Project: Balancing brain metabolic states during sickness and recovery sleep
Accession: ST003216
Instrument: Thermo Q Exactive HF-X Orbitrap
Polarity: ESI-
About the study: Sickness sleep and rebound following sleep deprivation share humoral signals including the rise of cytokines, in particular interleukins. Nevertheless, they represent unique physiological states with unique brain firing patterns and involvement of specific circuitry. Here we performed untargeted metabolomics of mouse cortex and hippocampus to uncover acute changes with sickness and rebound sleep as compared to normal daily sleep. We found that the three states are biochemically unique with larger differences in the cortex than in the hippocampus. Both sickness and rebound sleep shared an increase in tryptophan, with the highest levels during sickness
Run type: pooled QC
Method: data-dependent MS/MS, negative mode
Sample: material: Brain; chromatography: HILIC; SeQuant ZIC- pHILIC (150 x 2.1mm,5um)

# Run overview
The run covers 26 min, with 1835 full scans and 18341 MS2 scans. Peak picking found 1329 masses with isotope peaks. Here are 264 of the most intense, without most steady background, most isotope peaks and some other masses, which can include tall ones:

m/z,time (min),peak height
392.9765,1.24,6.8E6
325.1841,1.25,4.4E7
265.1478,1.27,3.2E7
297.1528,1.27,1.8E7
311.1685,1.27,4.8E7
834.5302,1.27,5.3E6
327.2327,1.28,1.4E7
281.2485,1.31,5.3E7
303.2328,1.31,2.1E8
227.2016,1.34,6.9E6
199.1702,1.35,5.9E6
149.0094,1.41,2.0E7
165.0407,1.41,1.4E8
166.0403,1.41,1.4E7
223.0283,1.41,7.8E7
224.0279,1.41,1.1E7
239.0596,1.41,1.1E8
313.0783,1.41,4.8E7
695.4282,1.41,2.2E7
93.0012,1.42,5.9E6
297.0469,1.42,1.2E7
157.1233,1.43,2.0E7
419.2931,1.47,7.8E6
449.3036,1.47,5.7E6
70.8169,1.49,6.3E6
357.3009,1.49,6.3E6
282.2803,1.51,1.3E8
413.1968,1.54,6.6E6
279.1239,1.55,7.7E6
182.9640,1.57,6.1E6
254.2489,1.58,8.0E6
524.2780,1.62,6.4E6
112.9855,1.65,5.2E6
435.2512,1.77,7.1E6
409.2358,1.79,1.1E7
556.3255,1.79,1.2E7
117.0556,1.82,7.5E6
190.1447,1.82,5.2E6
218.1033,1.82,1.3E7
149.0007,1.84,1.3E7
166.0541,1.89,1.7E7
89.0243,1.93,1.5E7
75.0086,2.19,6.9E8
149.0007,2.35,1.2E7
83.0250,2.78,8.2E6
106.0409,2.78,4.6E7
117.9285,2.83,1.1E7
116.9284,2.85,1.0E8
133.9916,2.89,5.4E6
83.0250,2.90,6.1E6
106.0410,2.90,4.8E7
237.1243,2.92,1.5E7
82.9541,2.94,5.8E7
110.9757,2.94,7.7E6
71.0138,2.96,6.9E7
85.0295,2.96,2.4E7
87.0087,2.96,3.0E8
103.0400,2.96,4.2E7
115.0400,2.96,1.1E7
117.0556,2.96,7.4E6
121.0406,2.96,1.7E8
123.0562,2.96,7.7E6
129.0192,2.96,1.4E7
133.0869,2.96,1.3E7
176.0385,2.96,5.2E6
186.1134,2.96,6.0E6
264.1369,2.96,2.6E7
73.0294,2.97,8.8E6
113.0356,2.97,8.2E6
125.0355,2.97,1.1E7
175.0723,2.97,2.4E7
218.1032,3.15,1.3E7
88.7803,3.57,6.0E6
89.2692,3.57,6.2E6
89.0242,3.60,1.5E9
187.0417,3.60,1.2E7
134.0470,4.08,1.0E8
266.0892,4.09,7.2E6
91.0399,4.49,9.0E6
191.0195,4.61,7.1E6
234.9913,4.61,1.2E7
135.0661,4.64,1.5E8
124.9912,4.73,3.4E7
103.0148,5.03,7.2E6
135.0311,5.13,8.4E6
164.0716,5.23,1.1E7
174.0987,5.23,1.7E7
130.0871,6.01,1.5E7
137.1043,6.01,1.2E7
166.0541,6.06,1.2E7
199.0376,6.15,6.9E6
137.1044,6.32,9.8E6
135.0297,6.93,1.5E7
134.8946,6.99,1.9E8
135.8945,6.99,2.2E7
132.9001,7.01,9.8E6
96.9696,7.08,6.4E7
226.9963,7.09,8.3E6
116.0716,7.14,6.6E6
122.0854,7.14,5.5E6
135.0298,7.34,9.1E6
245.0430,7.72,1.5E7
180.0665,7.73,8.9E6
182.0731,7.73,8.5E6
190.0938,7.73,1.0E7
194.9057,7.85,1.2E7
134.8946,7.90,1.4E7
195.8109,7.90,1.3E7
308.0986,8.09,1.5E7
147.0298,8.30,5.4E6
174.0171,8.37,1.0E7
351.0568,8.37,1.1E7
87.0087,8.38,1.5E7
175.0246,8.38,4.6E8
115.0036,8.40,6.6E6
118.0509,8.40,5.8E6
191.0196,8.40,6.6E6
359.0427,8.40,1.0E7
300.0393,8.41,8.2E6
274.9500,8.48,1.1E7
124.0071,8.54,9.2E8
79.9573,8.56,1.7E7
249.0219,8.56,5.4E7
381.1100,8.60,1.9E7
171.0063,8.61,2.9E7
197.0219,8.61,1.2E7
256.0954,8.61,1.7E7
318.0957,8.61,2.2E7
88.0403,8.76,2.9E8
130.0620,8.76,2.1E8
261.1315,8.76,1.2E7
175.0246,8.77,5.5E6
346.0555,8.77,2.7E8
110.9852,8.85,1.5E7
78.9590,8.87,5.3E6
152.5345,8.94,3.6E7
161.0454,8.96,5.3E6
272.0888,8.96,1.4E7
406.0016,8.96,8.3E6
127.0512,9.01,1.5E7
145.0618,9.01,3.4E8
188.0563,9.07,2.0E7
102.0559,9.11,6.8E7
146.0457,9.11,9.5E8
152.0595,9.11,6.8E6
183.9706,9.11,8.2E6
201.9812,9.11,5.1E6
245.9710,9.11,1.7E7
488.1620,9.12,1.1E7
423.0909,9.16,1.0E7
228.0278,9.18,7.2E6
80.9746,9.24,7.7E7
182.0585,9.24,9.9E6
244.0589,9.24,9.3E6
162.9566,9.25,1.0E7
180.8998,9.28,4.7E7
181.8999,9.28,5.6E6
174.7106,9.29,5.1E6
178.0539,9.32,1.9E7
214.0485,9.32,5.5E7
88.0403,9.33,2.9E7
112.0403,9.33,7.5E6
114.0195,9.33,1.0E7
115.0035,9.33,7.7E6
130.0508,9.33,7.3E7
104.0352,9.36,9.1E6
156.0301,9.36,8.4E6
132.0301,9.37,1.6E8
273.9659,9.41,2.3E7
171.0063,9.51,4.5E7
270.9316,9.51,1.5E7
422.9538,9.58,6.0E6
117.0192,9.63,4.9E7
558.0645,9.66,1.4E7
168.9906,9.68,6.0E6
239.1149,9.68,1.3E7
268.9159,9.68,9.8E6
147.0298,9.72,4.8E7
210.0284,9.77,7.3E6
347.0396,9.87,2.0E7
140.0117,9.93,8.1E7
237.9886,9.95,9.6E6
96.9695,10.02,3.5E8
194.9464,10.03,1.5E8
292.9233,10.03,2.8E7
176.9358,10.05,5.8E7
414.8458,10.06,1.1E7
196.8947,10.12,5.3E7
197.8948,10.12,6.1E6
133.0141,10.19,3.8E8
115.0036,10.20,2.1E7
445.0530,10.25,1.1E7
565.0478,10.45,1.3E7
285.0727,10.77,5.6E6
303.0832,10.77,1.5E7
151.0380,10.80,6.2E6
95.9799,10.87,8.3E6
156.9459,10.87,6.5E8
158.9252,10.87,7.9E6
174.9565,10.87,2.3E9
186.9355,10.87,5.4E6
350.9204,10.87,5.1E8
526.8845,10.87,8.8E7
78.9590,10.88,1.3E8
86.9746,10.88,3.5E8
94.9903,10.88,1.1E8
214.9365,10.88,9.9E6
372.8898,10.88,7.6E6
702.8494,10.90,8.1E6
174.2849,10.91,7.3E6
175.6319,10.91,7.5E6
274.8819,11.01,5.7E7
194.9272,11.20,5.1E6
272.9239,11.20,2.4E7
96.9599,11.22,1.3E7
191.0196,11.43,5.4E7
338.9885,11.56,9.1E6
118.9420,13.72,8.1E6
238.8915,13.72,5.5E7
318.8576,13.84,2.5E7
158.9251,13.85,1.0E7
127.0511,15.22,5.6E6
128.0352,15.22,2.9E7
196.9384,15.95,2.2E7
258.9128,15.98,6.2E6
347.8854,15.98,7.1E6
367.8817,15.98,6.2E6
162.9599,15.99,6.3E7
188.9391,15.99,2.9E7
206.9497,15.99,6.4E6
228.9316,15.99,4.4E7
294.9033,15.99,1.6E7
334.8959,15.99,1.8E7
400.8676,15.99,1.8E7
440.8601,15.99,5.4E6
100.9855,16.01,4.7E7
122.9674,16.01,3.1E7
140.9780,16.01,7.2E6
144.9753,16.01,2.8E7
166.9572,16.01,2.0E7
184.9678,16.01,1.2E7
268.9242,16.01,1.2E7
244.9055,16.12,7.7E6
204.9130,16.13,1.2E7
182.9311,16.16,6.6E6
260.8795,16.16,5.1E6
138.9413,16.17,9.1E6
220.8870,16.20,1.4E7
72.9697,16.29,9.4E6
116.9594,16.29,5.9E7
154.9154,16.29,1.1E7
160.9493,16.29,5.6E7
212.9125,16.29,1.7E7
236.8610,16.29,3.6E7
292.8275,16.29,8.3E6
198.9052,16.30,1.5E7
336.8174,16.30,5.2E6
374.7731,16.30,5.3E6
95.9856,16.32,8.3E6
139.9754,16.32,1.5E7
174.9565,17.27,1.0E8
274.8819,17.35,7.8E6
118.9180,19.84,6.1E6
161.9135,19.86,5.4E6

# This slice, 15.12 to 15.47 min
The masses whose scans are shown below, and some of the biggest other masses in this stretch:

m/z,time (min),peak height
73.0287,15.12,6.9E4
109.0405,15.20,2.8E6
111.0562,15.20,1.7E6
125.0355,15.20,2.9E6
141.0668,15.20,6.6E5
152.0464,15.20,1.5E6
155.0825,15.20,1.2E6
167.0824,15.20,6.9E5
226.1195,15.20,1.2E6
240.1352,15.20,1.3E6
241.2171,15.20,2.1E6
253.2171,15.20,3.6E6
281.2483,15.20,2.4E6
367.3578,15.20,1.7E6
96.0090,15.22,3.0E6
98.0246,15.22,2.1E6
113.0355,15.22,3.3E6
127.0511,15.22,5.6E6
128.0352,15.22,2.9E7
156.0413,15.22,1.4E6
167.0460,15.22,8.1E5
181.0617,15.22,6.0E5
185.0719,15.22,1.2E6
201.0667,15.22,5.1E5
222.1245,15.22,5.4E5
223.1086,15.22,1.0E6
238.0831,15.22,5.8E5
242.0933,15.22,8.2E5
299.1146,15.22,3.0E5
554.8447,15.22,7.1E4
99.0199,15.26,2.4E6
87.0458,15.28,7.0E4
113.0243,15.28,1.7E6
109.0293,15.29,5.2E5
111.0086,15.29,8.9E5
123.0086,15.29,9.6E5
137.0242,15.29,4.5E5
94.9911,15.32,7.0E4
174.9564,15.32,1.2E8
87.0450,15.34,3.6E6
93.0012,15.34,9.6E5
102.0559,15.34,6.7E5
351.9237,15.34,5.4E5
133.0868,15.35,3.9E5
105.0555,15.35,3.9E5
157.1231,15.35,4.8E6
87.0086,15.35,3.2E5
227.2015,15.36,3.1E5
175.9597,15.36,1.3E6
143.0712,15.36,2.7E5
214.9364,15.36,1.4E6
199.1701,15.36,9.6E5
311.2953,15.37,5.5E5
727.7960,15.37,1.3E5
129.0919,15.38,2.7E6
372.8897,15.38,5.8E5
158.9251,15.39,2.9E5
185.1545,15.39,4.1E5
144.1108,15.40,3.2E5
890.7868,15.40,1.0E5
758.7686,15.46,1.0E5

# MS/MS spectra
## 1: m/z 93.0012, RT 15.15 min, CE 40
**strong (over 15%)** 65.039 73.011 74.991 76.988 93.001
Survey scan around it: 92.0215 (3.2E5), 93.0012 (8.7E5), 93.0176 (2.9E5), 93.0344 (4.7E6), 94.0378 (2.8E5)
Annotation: Tentative composition C2H5O2S-. Another ion of the same compound would help confirm this. The spectrum may be mixed.

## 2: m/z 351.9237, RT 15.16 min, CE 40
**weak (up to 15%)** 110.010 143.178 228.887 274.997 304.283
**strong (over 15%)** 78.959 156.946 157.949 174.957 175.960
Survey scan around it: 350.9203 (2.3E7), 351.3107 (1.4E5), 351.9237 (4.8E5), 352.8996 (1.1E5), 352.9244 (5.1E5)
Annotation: Reads as inorganic or metal-containing ion. Estimated probability 0.80.

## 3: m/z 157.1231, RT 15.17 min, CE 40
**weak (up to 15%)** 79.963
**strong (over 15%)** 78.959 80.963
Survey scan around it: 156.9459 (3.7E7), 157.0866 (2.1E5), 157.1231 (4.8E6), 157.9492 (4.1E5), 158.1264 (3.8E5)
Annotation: Tentative composition C9H17O2-. Much of the strong signal is not assigned to this ion. The spectrum may be mixed.

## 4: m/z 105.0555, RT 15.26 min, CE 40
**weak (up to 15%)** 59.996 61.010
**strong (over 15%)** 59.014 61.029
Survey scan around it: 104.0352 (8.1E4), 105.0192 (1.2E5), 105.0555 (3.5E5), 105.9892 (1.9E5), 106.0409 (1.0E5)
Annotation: Tentatively Diethylene glycol, OCCOCCO or a related isomer (C4H10O3, [M-H]-). Estimated probability 0.51. Likely class: Organooxygen compounds.
Fragment ions:
59.014 C2H3O2- (loss of C2H6O)
61.029 C2H5O2- (loss of C2H4O)
Candidates for C4H10O3 [M-H]-, with the chance of each:
Diethylene glycol, OCCOCCO 0.49
none of these 0.51

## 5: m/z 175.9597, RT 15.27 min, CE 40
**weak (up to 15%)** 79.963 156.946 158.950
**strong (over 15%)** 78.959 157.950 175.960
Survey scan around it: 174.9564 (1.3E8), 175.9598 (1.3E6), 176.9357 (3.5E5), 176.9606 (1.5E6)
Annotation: Reads as inorganic or metal-containing ion. Estimated probability 0.80.

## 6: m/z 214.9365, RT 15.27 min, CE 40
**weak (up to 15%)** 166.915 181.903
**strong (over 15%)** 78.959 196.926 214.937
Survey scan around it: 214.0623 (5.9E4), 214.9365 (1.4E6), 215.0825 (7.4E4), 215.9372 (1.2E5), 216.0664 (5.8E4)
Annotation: Reads as inorganic or metal-containing ion. Estimated probability 0.80.

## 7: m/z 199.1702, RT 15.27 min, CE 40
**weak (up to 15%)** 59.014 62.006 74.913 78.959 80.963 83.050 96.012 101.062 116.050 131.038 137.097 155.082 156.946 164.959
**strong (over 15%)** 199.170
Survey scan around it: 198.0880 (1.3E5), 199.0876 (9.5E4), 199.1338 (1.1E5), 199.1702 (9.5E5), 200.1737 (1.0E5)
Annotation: Composition C12H23O2-; not identified further.

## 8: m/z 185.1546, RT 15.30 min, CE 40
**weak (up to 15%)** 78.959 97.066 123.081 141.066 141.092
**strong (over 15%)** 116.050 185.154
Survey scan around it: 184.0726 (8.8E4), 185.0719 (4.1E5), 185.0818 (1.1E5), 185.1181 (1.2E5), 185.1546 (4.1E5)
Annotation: Composition C11H21O2-; not identified further. The spectrum may be mixed.

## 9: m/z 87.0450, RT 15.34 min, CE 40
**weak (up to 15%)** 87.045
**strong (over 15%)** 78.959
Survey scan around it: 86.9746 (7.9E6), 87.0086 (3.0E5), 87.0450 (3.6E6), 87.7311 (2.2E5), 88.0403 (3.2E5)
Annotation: Tentative composition C4H7O2-. Much of the strong signal is not assigned to this ion. The spectrum may be mixed.

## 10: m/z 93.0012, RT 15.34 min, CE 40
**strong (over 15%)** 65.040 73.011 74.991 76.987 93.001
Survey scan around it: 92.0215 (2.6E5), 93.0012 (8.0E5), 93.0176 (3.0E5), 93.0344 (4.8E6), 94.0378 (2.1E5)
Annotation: Tentative composition C2H5O2S-. Another ion of the same compound would help confirm this. The spectrum may be mixed.

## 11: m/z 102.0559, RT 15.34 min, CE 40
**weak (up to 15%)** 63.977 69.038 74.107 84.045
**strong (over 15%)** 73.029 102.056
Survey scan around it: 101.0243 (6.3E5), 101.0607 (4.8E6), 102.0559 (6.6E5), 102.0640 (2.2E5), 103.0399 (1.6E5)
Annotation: Precursor loses H2O to 84.045. Formula candidates: C4H8NO2-, score 0.87. Top candidate: [M-H]- of C4H9NO2. Under C4H8NO2-: assigned product ions: 84.045 C4H6NO-, 73.029 C3H5O2-. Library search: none.

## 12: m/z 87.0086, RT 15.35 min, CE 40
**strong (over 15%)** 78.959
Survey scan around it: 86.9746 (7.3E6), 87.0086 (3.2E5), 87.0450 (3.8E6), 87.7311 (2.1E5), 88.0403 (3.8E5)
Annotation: Tentative composition C3H3O3-. Much of the strong signal is not assigned to this ion. The spectrum may be mixed.

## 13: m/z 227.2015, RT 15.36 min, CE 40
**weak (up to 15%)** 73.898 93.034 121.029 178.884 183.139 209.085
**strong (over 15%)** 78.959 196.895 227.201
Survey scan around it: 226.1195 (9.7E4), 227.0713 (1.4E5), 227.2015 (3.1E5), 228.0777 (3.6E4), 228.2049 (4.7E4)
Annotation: Tentative composition C14H27O2-.

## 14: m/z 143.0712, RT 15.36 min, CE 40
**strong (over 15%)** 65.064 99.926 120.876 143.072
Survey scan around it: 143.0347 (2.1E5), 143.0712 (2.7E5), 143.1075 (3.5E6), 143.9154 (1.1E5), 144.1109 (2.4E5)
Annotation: Composition C7H11O3-; not identified further. The spectrum may be mixed.

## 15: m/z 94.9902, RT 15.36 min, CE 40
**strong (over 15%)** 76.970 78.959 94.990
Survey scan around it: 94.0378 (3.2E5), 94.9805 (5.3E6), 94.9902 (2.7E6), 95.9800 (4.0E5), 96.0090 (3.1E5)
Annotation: Tentative composition CH4O3P-. The spectrum may be mixed.

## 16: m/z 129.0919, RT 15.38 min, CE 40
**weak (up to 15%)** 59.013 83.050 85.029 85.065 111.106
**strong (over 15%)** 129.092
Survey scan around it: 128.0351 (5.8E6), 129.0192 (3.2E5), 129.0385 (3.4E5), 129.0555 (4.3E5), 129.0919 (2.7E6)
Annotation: Ion C7H13O2-, likely [M-H]- of C7H14O2; structure open. Estimated probability 0.84.
Fragment ions:
59.013 C2H3O2- (loss of C5H10)
83.050 C5H7O- (loss of C2H6O)
85.029 C4H5O2- (loss of C3H8)
85.065 C5H9O- (loss of C2H4O)
129.092 C7H13O2- (precursor)
Candidates for C7H14O2 [M-H]-, with the chance of each:
pentyl acetate, CCCCCOC(C)=O 0.38
Isoamyl acetate, CC(=O)OCCC(C)C 0.20
1-pentoxyethenol, C=C(O)OCCCCC 0.07
none of these 0.35

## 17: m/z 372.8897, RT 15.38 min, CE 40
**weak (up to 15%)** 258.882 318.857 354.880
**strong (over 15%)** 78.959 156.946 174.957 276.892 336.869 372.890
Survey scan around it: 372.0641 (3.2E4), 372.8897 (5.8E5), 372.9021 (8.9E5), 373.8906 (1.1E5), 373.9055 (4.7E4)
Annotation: Reads as inorganic or metal-containing ion. Estimated probability 0.80. The spectrum may be mixed.

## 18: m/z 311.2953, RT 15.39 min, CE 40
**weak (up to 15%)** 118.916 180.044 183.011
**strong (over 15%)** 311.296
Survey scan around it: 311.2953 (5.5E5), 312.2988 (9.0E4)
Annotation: Composition C20H39O2-; not identified further.

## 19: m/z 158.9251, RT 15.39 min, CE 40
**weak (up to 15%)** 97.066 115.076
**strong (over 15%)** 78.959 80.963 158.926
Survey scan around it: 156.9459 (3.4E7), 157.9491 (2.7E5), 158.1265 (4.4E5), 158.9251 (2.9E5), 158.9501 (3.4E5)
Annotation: Reads as inorganic or metal-containing ion. Estimated probability 0.80. The spectrum may be mixed.

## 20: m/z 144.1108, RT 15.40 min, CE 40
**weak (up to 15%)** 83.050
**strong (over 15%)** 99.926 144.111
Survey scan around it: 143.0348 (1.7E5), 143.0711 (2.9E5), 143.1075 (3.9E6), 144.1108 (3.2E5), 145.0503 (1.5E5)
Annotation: Tentative composition C8H15O2-. The selected precursor is its M+1 isotope peak.

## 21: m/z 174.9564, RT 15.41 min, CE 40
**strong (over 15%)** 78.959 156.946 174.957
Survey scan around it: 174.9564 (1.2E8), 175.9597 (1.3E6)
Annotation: Likely Medronic acid, O=P(O)(O)CP(=O)(O)O (CH6O6P2, [M-H]-). Estimated probability 0.81. Likely class: Organic phosphonic acids and derivatives.
Fragment ions:
78.959 O3P- metaphosphate
156.946 CH3O5P2- (loss of H2O)
174.957 CH5O6P2- (precursor)
Candidates for CH6O6P2 [M-H]-, with the chance of each:
Medronic acid, O=P(O)(O)CP(=O)(O)O 0.81
none of these 0.19

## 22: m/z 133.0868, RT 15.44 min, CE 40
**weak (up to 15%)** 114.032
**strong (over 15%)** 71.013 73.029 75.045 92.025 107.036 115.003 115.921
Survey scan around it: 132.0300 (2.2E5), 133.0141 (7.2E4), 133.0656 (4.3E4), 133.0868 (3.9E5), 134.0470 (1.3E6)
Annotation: Tentative composition C6H13O3-.

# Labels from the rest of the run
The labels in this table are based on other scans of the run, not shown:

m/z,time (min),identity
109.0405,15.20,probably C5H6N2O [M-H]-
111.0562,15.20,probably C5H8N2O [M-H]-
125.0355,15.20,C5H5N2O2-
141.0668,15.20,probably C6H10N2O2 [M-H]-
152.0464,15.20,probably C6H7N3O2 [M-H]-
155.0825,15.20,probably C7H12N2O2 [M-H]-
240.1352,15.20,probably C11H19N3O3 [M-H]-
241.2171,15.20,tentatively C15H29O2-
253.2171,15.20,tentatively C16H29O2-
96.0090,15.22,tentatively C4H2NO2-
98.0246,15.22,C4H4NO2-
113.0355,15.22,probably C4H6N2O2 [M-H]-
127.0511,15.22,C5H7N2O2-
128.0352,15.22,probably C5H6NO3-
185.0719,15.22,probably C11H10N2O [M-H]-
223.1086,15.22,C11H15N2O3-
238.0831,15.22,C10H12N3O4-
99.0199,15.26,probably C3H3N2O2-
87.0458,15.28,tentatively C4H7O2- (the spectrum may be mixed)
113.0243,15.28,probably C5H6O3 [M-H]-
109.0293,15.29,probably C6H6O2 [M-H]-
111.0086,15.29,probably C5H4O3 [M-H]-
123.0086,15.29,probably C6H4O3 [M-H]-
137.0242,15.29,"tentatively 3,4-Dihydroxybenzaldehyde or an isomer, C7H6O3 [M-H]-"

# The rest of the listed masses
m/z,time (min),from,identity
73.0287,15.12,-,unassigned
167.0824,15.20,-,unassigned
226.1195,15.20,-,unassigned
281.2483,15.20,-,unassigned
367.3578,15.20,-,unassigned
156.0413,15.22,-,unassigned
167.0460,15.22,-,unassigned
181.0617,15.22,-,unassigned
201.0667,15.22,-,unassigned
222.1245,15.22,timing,probably [M-H-H2O]- of the molecule that gives 240.1352 (C11H19N3O3)
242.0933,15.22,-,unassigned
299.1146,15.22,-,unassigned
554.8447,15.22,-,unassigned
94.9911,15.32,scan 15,tentatively CH4O3P- (the spectrum may be mixed)
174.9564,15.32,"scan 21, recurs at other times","likely Medronic acid, CH6O6P2 [M-H]- (perhaps background, or a peak's tail)"
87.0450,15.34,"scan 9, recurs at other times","tentatively C4H7O2- (the spectrum may be mixed) (perhaps background, or a peak's tail)"
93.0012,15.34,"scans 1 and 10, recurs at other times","tentatively C2H5O2S- (the spectrum may be mixed) (perhaps background, or a peak's tail)"
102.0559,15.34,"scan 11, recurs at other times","unassigned (perhaps background, or a peak's tail)"
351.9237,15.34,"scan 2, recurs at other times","probably an inorganic or metal-containing ion (perhaps background, or a peak's tail)"
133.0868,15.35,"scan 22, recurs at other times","tentatively C6H13O3- (perhaps background, or a peak's tail)"
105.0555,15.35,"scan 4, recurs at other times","tentatively Diethylene glycol or an isomer, C4H10O3 [M-H]-, usually a lab contaminant (perhaps background, or a peak's tail)"
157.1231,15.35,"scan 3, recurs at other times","tentatively C9H17O2- (the spectrum may be mixed) (perhaps background, or a peak's tail)"
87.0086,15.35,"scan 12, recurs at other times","tentatively C3H3O3- (the spectrum may be mixed) (perhaps background, or a peak's tail)"
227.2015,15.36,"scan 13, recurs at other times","tentatively C14H27O2- (perhaps background, or a peak's tail)"
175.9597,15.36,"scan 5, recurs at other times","probably an inorganic or metal-containing ion (perhaps background, or a peak's tail)"
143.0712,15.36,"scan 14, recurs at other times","probably C7H11O3- (the spectrum may be mixed) (perhaps background, or a peak's tail)"
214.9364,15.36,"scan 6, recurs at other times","probably an inorganic or metal-containing ion (perhaps background, or a peak's tail)"
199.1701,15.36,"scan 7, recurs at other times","probably C12H23O2- (perhaps background, or a peak's tail)"
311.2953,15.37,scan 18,probably C20H39O2-
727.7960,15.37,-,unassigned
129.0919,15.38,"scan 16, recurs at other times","probably C7H14O2 [M-H]- (perhaps background, or a peak's tail)"
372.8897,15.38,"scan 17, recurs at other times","probably an inorganic or metal-containing ion (perhaps background, or a peak's tail)"
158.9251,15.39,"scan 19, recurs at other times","probably an inorganic or metal-containing ion (perhaps background, or a peak's tail)"
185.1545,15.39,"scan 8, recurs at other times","probably C11H21O2- (the spectrum may be mixed) (perhaps background, or a peak's tail)"
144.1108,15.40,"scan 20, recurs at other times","perhaps an isotope peak of C8H15O2- (perhaps background, or a peak's tail)"
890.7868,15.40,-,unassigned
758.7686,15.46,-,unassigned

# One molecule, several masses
- At 15.20 min, 2 masses probably come from one molecule, C11H19N3O3: 240.1352 [M-H]- and 222.1245 [M-H-H2O]-.